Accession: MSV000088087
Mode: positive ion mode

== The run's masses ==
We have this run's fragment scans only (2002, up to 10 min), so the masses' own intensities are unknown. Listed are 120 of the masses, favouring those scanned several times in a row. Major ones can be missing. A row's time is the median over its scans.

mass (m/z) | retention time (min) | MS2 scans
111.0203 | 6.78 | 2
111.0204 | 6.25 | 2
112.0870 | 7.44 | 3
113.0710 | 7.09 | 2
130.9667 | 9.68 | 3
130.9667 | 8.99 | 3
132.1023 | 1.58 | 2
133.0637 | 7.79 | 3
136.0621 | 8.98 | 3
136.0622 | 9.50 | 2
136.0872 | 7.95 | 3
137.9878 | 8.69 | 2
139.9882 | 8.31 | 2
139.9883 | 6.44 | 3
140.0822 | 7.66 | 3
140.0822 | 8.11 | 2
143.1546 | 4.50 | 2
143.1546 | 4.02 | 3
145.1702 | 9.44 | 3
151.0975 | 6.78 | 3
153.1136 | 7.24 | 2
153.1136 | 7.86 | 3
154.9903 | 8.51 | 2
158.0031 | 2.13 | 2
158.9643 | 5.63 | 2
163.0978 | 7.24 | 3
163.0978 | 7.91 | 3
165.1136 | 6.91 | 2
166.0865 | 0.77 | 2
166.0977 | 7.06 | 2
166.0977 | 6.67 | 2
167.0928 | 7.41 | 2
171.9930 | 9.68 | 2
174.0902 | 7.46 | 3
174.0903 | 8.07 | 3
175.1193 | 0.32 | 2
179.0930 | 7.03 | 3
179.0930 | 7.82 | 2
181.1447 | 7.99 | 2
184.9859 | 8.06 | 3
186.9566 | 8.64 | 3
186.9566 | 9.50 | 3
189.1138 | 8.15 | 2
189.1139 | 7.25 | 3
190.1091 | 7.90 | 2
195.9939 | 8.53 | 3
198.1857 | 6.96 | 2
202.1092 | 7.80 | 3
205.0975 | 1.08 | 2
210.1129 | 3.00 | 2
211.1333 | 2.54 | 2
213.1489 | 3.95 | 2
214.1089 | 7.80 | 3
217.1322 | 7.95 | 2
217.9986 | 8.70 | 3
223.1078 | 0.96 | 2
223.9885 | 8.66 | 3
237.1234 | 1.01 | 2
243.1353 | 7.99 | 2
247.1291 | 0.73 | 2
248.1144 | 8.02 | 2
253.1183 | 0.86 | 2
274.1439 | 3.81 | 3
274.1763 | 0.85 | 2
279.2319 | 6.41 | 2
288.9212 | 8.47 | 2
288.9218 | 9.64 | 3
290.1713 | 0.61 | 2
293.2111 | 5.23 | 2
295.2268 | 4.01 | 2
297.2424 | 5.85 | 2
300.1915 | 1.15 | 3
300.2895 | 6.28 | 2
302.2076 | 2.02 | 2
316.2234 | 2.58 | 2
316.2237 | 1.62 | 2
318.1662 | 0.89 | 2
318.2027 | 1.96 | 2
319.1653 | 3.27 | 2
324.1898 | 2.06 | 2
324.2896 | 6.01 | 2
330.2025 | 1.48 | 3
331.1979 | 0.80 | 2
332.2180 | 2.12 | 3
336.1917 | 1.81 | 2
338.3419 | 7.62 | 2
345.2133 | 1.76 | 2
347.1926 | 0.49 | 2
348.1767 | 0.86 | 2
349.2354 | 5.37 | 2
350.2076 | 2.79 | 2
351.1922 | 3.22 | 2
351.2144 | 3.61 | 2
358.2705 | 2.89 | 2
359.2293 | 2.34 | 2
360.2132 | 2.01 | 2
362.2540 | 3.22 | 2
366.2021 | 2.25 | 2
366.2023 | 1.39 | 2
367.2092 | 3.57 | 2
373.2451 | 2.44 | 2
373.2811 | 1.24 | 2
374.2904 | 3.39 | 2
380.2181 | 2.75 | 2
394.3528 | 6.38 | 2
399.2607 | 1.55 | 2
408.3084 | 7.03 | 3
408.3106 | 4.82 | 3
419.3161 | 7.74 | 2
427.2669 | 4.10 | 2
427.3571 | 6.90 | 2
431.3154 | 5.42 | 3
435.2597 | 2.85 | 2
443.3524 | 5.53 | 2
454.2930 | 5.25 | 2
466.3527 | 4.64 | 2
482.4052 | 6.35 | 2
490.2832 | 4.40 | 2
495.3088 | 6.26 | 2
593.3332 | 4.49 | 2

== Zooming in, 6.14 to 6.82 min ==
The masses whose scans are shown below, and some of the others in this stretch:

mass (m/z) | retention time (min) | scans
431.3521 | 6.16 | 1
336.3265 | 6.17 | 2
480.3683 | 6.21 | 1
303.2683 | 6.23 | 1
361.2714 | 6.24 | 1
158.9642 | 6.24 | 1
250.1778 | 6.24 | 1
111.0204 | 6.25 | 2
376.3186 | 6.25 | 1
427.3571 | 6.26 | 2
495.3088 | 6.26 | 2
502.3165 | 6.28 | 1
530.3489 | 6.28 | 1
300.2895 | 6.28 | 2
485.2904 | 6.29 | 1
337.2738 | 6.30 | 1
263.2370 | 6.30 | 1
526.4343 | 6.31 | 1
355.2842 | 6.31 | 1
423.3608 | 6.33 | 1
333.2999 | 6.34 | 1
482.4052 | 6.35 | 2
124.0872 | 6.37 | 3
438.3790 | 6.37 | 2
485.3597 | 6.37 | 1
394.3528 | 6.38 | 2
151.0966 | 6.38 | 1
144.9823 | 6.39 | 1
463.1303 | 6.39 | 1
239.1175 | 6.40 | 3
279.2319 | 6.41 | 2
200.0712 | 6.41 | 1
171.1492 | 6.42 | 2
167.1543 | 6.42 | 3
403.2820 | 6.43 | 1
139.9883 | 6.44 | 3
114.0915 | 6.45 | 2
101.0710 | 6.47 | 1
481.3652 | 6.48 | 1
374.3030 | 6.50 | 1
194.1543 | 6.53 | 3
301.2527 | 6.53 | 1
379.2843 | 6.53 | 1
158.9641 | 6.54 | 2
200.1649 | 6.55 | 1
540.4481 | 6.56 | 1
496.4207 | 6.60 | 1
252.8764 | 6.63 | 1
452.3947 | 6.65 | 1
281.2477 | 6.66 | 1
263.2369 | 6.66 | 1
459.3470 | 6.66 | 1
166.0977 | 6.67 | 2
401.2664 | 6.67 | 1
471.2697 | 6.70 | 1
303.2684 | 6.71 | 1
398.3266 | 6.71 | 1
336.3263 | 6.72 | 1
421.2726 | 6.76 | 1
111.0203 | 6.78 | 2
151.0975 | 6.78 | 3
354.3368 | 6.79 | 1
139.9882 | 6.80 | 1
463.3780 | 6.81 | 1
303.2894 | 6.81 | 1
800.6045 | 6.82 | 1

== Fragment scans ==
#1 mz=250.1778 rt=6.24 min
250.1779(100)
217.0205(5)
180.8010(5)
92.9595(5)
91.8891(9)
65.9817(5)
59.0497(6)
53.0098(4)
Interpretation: Composition C13H25NNaO2+; not identified further. Another ion of the same compound would help confirm this.

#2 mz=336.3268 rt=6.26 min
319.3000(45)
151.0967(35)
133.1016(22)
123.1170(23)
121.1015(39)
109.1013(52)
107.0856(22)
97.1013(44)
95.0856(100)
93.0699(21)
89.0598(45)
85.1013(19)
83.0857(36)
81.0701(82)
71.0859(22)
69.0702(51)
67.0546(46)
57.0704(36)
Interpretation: Tentatively the lipid FA 22:2 amide (C22H41NO, [M+H]+). (p = 0.60).
Peak formulas, by exact mass: 319.3000 C22H39O+ (loss of NH3) | 133.1016 C10H13+ | 123.1170 C9H15+ | 121.1015 C9H13+ | 109.1013 C8H13+ | 107.0856 C8H11+ | 97.1013 C7H13+ | 95.0856 C7H11+ | 93.0699 C7H9+ | 85.1013 C6H13+ | 83.0857 C6H11+ | 81.0701 C6H9+ | 71.0859 C5H11+ | 69.0702 C5H9+ | 67.0546 C5H7+ | 57.0704 C4H9+

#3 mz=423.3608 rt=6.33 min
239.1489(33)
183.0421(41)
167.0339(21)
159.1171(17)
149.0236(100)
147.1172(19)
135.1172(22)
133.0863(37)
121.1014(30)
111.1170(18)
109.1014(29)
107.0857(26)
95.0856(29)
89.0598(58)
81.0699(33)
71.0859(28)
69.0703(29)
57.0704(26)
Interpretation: Fragments with one fitting formula: 159.1171 C12H15+, 147.1172 C11H15+, 135.1172 C10H15+, 133.0863 C6H13O3+, 121.1014 C9H13+, 111.1170 C8H15+, 109.1014 C8H13+, 107.0857 C8H11+, 95.0856 C7H11+, 89.0598 C4H9O2+, 81.0699 C6H9+, 71.0859 C5H11+, 69.0703 C5H9+, 57.0704 C4H9+. No formula scored well. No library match.

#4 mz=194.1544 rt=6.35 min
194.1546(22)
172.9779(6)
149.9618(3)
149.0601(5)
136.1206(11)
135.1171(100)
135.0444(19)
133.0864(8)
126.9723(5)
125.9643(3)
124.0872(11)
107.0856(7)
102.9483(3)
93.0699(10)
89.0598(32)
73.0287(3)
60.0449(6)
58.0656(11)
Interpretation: Tentative composition C12H20NO+. This spectrum alone may not be enough to confirm it. (p = 0.73).
Peak formulas, by exact mass: 194.1546 precursor | 135.1171 C10H15+ (loss of C2H5NO) | 107.0856 C8H11+ (loss of C4H9NO) | 93.0699 C7H9+ | 60.0449 C2H6NO+ | 58.0656 C3H8N+

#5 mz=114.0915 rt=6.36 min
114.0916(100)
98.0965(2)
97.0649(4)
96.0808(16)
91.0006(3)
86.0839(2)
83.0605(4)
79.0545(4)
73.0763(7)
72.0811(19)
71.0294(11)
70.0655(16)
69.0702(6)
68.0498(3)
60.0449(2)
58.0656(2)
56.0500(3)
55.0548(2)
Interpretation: Composition C6H12NO+; not identified further. (p = 1.00).
Peak formulas, by exact mass: 114.0916 precursor | 97.0649 C6H9O+ (loss of NH3) | 96.0808 C6H10N+ (loss of H2O) | 79.0545 C6H7+ (loss of H2O + NH3) | 72.0811 C4H10N+ (loss of C2H2O) | 70.0655 C4H8N+ (loss of C2H4O) | 69.0702 C5H9+ (loss of CH3NO) | 68.0498 C4H6N+ (loss of C2H6O) | 60.0449 C2H6NO+ (loss of C4H6) | 58.0656 C3H8N+ (loss of C3H4O) | 56.0500 C3H6N+ (loss of C3H6O) | 55.0548 C4H7+ (loss of C2H5NO)

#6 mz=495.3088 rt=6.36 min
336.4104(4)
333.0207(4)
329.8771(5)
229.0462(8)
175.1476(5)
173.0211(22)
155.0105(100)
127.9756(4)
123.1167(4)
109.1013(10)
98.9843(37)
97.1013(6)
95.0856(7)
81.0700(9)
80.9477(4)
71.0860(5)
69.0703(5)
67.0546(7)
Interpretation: Ion C24H48O8P+, likely [M+H]+ of C24H47O8P; structure open. (p = 0.98). Likely class: Glycerophospholipids.
Peak formulas, by exact mass: 175.1476 C13H19+ | 173.0211 C3H10O6P+ | 155.0105 C3H8O5P+ | 123.1167 C9H15+ | 109.1013 C8H13+ | 98.9843 H4O4P+ | 97.1013 C7H13+ | 95.0856 C7H11+ | 81.0700 C6H9+ | 71.0860 C5H11+ | 69.0703 C5H9+ | 67.0546 C5H7+

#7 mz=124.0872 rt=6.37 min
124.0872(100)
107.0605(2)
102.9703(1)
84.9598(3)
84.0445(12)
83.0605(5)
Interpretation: Tentative composition C6H10N3+.

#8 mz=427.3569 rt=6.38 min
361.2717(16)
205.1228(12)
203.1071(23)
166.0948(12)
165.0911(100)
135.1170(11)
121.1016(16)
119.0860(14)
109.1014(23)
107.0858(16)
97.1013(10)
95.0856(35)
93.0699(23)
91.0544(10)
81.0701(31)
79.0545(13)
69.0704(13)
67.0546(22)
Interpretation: Composition C29H47O2+; not identified further. (p = 0.98). Likely class: Prenol lipids.
Peak formulas, by exact mass: 205.1228 C13H17O2+ | 203.1071 C13H15O2+ | 165.0911 C10H13O2+ | 135.1170 C10H15+ | 121.1016 C9H13+ | 119.0860 C9H11+ | 109.1014 C8H13+ | 107.0858 C8H11+ | 97.1013 C7H13+ | 95.0856 C7H11+ | 93.0699 C7H9+ | 91.0544 C7H7+ | 81.0701 C6H9+ | 79.0545 C6H7+ | 69.0704 C5H9+ | 67.0546 C5H7+

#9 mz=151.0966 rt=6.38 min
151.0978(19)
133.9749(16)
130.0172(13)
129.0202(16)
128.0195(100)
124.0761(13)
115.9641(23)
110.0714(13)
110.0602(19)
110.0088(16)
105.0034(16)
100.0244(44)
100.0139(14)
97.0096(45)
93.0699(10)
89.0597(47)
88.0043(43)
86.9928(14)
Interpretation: Composition C6H15O4+; not identified further. Much of the strong signal is not assigned to this ion.

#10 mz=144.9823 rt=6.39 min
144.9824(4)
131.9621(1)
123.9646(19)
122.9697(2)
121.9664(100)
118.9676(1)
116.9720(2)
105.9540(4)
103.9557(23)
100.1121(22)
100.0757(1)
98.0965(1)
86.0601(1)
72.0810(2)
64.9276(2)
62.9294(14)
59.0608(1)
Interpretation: Likely inorganic or metal-containing ion. (p = 0.80)

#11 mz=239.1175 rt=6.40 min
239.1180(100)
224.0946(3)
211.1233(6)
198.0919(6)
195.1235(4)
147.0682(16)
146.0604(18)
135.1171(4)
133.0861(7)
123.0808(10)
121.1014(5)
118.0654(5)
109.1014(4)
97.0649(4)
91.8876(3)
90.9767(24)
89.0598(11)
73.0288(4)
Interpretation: Tentative composition C15H15N2O+. This spectrum alone may not be enough to confirm it. (p = 0.83).
Peak formulas, by exact mass: 239.1180 precursor | 224.0946 C14H12N2O+• | 211.1233 C14H15N2+ (loss of CO) | 198.0919 C13H12NO+ (loss of C2H3N) | 147.0682 C9H9NO+• | 146.0604 C9H8NO+ (loss of C6H7N) | 123.0808 C8H11O+ | 118.0654 C8H8N+ | 97.0649 C6H9O+

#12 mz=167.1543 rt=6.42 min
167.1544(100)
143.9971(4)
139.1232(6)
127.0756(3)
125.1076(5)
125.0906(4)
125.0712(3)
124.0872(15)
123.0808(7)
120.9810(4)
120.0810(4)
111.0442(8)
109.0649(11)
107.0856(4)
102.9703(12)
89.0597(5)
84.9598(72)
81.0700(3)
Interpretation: Tentative composition C10H19N2+. This spectrum alone may not be enough to confirm it. Much of the strong signal is not assigned to this ion.

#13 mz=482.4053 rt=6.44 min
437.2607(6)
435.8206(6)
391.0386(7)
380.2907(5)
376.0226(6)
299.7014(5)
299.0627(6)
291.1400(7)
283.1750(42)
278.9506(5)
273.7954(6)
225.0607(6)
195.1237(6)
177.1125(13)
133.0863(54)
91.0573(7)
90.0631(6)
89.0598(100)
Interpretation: Ion C25H56NO7+, likely [M+NH4]+ of C25H52O7; structure open. (p = 0.84). Likely class: Organooxygen compounds. A better scan would help confirm this.
Peak formulas, by exact mass: 283.1750 C12H27O7+ | 195.1237 C8H19O5+
Chance of each structure for C25H52O7 [M+NH4]+: CCCCCCCCCCCCCOCCOCCOCCOCCOCCOCCO: 0.22 | CCCCCCCCCCCC(C)OCCOCCOCCOCCOCCOCCO (in silico): 0.06 | none of these: 0.72

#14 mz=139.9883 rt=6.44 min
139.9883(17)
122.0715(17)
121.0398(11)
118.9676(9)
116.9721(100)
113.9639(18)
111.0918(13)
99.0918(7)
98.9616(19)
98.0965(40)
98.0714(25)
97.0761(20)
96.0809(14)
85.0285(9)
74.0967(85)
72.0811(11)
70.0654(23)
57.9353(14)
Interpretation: Likely inorganic or metal-containing ion. (p = 0.80)

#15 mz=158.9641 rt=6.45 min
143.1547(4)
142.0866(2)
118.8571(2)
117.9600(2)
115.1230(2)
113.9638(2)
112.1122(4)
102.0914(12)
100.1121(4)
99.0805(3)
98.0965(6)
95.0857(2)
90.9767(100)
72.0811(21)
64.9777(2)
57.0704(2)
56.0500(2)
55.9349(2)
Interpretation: No formula scored well. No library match.

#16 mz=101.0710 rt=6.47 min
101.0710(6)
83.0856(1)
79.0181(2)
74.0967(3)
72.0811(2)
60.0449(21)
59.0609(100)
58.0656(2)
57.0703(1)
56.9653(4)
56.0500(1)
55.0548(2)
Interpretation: Ion C4H9N2O+, likely [M+H]+ of C4H8N2O; structure open. (p = 0.80).
Peak formulas, by exact mass: 101.0710 precursor | 60.0449 C2H6NO+ (loss of C2H3N) | 59.0609 C2H7N2+ (loss of C2H2O)
Chance of each structure for C4H8N2O [M+H]+: N-(1-aminoethenyl)acetamide, C=C(N)NC(C)=O: 0.19 | N-(methyliminomethyl)acetamide, CN=CNC(C)=O: 0.07 | none of these: 0.74

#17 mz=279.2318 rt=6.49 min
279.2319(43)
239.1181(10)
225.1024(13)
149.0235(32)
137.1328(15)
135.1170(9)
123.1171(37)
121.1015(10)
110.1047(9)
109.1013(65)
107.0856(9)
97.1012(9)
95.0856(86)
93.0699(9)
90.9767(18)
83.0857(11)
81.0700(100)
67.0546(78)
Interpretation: Tentatively the lipid FA 18:2;O (C18H32O3, [M+H-H2O]+). (p = 0.54).
Peak formulas, by exact mass: 279.2319 precursor | 137.1328 C10H17+ | 135.1170 C10H15+ | 123.1171 C9H15+ | 121.1015 C9H13+ | 109.1013 C8H13+ | 107.0856 C8H11+ | 97.1012 C7H13+ | 95.0856 C7H11+ | 93.0699 C7H9+ | 83.0857 C6H11+ | 81.0700 C6H9+ | 67.0546 C5H7+

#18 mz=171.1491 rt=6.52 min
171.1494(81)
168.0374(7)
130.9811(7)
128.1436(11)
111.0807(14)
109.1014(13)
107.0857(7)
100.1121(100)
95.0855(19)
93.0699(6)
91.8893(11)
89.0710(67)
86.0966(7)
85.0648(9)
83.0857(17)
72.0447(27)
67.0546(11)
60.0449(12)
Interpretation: Ion C9H19N2O+, likely [M+H]+ of C9H18N2O; structure open. (p = 0.89).
Peak formulas, by exact mass: 171.1494 precursor | 128.1436 C8H18N+ (loss of HNCO) | 111.0807 C7H11O+ (loss of C2H8N2) | 109.1014 C8H13+ (loss of CH6N2O) | 107.0857 C8H11+ | 100.1121 C6H14N+ (loss of C3H5NO) | 95.0855 C7H11+ (loss of C2H8N2O) | 93.0699 C7H9+ | 89.0710 C3H9N2O+ (loss of C6H10) | 86.0966 C5H12N+ (loss of C4H7NO) | 85.0648 C5H9O+ (loss of C4H10N2) | 83.0857 C6H11+ (loss of C3H8N2O) | 72.0447 C3H6NO+ (loss of C6H13N) | 67.0546 C5H7+ | 60.0449 C2H6NO+
Chance of each structure for C9H18N2O [M+H]+: 3-amino-N-cyclohexylpropanamide, NCCC(=O)NC1CCCCC1: 0.04 | 1-Cyclohexyl-3-ethylurea, CCNC(=O)NC1CCCCC1: 0.04 | 2-amino-N-cyclohexylpropanamide, CC(N)C(=O)NC1CCCCC1: 0.03 | none of these: 0.89

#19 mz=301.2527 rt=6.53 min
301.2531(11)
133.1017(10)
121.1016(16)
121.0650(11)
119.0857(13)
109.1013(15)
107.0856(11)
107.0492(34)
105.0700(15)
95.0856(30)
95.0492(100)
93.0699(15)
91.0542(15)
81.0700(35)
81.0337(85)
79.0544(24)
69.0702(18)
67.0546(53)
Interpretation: Composition C21H33O+; not identified further. (p = 0.99).
Peak formulas, by exact mass: 301.2531 precursor | 133.1017 C10H13+ | 121.1016 C9H13+ | 121.0650 C8H9O+ | 119.0857 C9H11+ | 109.1013 C8H13+ | 107.0856 C8H11+ | 107.0492 C7H7O+ | 105.0700 C8H9+ | 95.0856 C7H11+ | 95.0492 C6H7O+ | 93.0699 C7H9+ | 91.0542 C7H7+ | 81.0700 C6H9+ | 81.0337 C5H5O+ | 79.0544 C6H7+ | 69.0702 C5H9+ | 67.0546 C5H7+
Chance of each structure: 2-[(1E,8Z,11Z)-heptadeca-1,8,11-trienyl]furan, CCCCCC=CCC=CCCCCCC=Cc1ccco1 as [M+H]+: 0.44 | 1,4-Epoxy-16-hydroxyheneicos-1,3,12,14-tetraene, CCCCCC(O)C=CC=CCCCCCCCc1ccco1 as [M+H-H2O]+: 0.09 | none of these: 0.47

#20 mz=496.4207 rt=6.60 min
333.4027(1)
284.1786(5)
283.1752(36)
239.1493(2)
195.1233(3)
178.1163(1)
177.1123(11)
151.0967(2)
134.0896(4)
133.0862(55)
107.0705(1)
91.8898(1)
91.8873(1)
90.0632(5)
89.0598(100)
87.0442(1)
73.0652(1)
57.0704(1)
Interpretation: Ion C26H58NO7+, likely [M+NH4]+ of C26H54O7; structure open. (p = 0.91). Likely class: Organooxygen compounds.
Peak formulas, by exact mass: 283.1752 C12H27O7+

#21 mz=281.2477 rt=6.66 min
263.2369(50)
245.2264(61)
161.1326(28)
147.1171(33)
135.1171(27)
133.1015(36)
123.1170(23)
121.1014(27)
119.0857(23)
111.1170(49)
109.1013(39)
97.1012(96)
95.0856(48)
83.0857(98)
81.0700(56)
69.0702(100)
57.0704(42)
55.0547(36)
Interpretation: Composition C18H33O2+; not identified further. (p = 1.00). Likely class: Fatty Acyls.
Peak formulas, by exact mass: 263.2369 C18H31O+ (loss of H2O) | 245.2264 C18H29+ (loss of 2 H2O) | 147.1171 C11H15+ | 135.1171 C10H15+ | 133.1015 C10H13+ | 123.1170 C9H15+ | 121.1014 C9H13+ | 119.0857 C9H11+ | 111.1170 C8H15+ | 109.1013 C8H13+ | 97.1012 C7H13+ | 95.0856 C7H11+ | 83.0857 C6H11+ | 81.0700 C6H9+ | 69.0702 C5H9+ | 57.0704 C4H9+ | 55.0547 C4H7+

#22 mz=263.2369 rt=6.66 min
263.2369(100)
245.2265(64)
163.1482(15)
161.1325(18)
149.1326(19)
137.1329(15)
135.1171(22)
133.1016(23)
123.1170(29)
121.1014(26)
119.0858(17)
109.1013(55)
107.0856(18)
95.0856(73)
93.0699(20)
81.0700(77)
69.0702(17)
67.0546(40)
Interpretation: Composition C18H31O+; not identified further. (p = 1.00). Likely class: Fatty Acyls.
Peak formulas, by exact mass: 263.2369 precursor | 245.2265 C18H29+ (loss of H2O) | 163.1482 C12H19+ | 161.1325 C12H17+ | 149.1326 C11H17+ | 137.1329 C10H17+ | 135.1171 C10H15+ | 133.1016 C10H13+ | 123.1170 C9H15+ | 121.1014 C9H13+ | 119.0858 C9H11+ | 109.1013 C8H13+ | 107.0856 C8H11+ | 95.0856 C7H11+ | 93.0699 C7H9+ | 81.0700 C6H9+ | 69.0702 C5H9+ | 67.0546 C5H7+

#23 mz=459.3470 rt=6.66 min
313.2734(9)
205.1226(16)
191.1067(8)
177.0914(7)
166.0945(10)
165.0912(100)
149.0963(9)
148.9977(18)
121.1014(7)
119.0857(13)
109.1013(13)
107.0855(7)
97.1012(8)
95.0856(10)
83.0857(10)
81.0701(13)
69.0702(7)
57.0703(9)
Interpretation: Composition C29H47O4+; not identified further. (p = 1.00). Likely class: Prenol lipids.
Peak formulas, by exact mass: 313.2734 C19H37O3+ | 205.1226 C13H17O2+ | 191.1067 C12H15O2+ | 177.0914 C11H13O2+ | 165.0912 C10H13O2+ | 149.0963 C10H13O+ | 121.1014 C9H13+ | 119.0857 C9H11+ | 109.1013 C8H13+ | 107.0855 C8H11+ | 97.1012 C7H13+ | 95.0856 C7H11+ | 83.0857 C6H11+ | 81.0701 C6H9+ | 69.0702 C5H9+ | 57.0703 C4H9+

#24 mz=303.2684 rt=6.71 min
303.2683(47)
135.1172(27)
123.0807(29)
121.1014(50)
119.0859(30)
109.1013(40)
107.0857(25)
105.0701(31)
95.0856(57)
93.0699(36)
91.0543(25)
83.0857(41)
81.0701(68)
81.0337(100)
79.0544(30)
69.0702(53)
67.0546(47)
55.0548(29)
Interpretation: Composition C21H35O+; not identified further. (p = 1.00).
Peak formulas, by exact mass: 303.2683 precursor | 135.1172 C10H15+ | 123.0807 C8H11O+ | 121.1014 C9H13+ | 119.0859 C9H11+ | 109.1013 C8H13+ | 107.0857 C8H11+ | 105.0701 C8H9+ | 95.0856 C7H11+ | 93.0699 C7H9+ | 91.0543 C7H7+ | 83.0857 C6H11+ | 81.0701 C6H9+ | 81.0337 C5H5O+ | 79.0544 C6H7+ | 69.0702 C5H9+ | 67.0546 C5H7+ | 55.0548 C4H7+

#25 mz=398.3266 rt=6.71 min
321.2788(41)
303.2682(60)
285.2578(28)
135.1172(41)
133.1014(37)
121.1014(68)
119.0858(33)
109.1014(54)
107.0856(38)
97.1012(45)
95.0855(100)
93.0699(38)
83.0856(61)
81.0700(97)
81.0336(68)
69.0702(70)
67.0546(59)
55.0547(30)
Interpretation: Ion C23H44NO4+, likely [M+NH4]+ of C23H40O4; structure open. (p = 0.99).
Peak formulas, by exact mass: 321.2788 C21H37O2+ (loss of C2H7NO2) | 303.2682 C21H35O+ | 285.2578 C21H33+ | 135.1172 C10H15+ | 133.1014 C10H13+ | 121.1014 C9H13+ | 119.0858 C9H11+ | 109.1014 C8H13+ | 107.0856 C8H11+ | 97.1012 C7H13+ | 95.0855 C7H11+ | 93.0699 C7H9+ | 83.0856 C6H11+ | 81.0700 C6H9+ | 81.0336 C5H5O+ | 69.0702 C5H9+ | 67.0546 C5H7+ | 55.0547 C4H7+
Chance of each structure for C23H40O4 [M+NH4]+: Persin, CCCCCC=CCC=CCCCCCCCC(=O)CC(O)COC(C)=O: 0.20 | none of these: 0.80

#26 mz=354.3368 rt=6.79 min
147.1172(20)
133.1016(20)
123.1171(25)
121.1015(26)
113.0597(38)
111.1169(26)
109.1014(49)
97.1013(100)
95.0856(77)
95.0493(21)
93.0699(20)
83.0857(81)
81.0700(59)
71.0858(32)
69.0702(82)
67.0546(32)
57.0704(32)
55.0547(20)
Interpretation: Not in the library, but it fragments like FA 22:1 amide offset by +15.9949 = +O. So [M+H]+ of C22H43NO2. The link is tentative.
Peak formulas, by exact mass: 123.1171 C9H15+ | 121.1015 C9H13+ | 113.0597 C6H9O2+ | 111.1169 C8H15+ | 109.1014 C8H13+ | 97.1013 C7H13+ | 95.0856 C7H11+ | 95.0493 C6H7O+ | 93.0699 C7H9+ | 83.0857 C6H11+ | 81.0700 C6H9+ | 71.0858 C5H11+ | 69.0702 C5H9+ | 67.0546 C5H7+ | 57.0704 C4H9+ | 55.0547 C4H7+

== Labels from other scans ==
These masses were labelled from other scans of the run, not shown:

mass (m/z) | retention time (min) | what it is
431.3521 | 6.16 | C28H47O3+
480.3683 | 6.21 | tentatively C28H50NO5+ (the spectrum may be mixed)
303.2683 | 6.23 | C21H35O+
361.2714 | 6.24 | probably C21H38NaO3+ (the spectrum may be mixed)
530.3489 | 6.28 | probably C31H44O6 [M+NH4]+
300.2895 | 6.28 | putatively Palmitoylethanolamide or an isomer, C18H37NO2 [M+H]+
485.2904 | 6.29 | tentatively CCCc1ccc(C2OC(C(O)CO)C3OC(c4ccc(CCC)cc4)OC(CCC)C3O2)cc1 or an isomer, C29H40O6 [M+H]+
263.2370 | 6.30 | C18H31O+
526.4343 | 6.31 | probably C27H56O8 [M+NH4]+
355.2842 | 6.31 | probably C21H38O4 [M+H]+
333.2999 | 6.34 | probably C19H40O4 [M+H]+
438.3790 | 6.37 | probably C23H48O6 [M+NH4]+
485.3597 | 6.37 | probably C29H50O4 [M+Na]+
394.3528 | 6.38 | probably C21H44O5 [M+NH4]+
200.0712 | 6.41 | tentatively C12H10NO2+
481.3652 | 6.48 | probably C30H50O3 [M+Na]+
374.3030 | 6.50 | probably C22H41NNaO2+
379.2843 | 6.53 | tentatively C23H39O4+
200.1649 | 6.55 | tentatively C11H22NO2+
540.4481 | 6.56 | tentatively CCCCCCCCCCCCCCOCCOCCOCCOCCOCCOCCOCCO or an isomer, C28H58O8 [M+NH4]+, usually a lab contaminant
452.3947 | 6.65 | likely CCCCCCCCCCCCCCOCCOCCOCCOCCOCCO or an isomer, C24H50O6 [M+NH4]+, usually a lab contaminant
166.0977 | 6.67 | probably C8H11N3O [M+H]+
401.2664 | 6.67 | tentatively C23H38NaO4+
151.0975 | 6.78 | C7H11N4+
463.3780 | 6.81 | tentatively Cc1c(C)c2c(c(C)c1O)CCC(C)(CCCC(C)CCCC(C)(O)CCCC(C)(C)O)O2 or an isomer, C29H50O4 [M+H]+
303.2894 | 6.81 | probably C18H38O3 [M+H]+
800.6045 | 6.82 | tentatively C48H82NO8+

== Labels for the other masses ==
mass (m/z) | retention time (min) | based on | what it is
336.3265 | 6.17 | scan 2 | tentatively FA 22:2 amide, C22H41NO [M+H]+, usually a lab contaminant
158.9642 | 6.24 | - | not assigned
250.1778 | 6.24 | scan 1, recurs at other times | probably C13H25NNaO2+ (perhaps background, or a peak's tail)
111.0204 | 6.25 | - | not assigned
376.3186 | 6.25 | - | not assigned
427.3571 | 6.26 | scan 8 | C29H47O2+
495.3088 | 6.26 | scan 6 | probably C24H47O8P [M+H]+
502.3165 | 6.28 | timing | probably [M+NH4]+ of the molecule that gives 485.2904 (C29H40O6)
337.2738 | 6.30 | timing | probably [M+H-H2O]+ of the molecule that gives 355.2842 (C21H38O4)
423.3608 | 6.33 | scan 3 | not assigned
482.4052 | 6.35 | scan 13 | probably C25H52O7 [M+NH4]+
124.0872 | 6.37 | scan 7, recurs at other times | tentatively C6H10N3+ (perhaps background, or a peak's tail)
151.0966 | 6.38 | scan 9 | probably C6H15O4+ (the spectrum may be mixed)
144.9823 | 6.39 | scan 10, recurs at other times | probably an inorganic or metal-containing ion (perhaps background, or a peak's tail)
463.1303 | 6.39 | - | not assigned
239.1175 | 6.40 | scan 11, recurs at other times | tentatively C15H15N2O+ (perhaps background, or a peak's tail)
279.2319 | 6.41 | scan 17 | tentatively FA 18:2;O, C18H32O3 [M+H-H2O]+
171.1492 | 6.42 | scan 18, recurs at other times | probably C9H18N2O [M+H]+ (perhaps background, or a peak's tail)
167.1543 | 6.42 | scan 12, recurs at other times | tentatively C10H19N2+ (the spectrum may be mixed) (perhaps background, or a peak's tail)
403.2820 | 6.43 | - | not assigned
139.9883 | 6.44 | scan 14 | probably an inorganic or metal-containing ion
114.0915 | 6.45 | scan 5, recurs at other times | C6H12NO+ (perhaps background, or a peak's tail)
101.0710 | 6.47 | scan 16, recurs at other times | probably C4H8N2O [M+H]+ (perhaps background, or a peak's tail)
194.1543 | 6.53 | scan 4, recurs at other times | tentatively C12H20NO+ (perhaps background, or a peak's tail)
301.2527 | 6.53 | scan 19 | C21H33O+
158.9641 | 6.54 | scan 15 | not assigned
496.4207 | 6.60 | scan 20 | probably C26H54O7 [M+NH4]+, in a PEG-type series, so probably a contaminant
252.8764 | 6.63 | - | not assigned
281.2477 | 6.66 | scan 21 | C18H33O2+
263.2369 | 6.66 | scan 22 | C18H31O+
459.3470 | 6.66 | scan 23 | C29H47O4+
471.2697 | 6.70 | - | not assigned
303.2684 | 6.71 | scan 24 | C21H35O+
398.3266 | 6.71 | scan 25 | probably C23H40O4 [M+NH4]+
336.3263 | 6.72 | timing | probably [M+H-H2O]+ of the molecule that gives 354.3368 (C22H43NO2)
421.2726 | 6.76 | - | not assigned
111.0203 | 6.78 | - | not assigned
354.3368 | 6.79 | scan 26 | probably C22H43NO2 [M+H]+
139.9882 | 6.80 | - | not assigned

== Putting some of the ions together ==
- At 6.29 min, 2 masses probably come from one molecule, tentatively CCCc1ccc(C2OC(C(O)CO)C3OC(c4ccc(CCC)cc4)OC(CCC)C3O2)cc1 or an isomer (C29H40O6): 485.2904 [M+H]+ and 502.3165 [M+NH4]+.
- At 6.31 min, 2 masses probably come from one molecule, C21H38O4: 355.2842 [M+H]+ and 337.2738 [M+H-H2O]+.
- At 6.79 min, 2 masses probably come from one molecule, C22H43NO2: 354.3368 [M+H]+ and 336.3263 [M+H-H2O]+.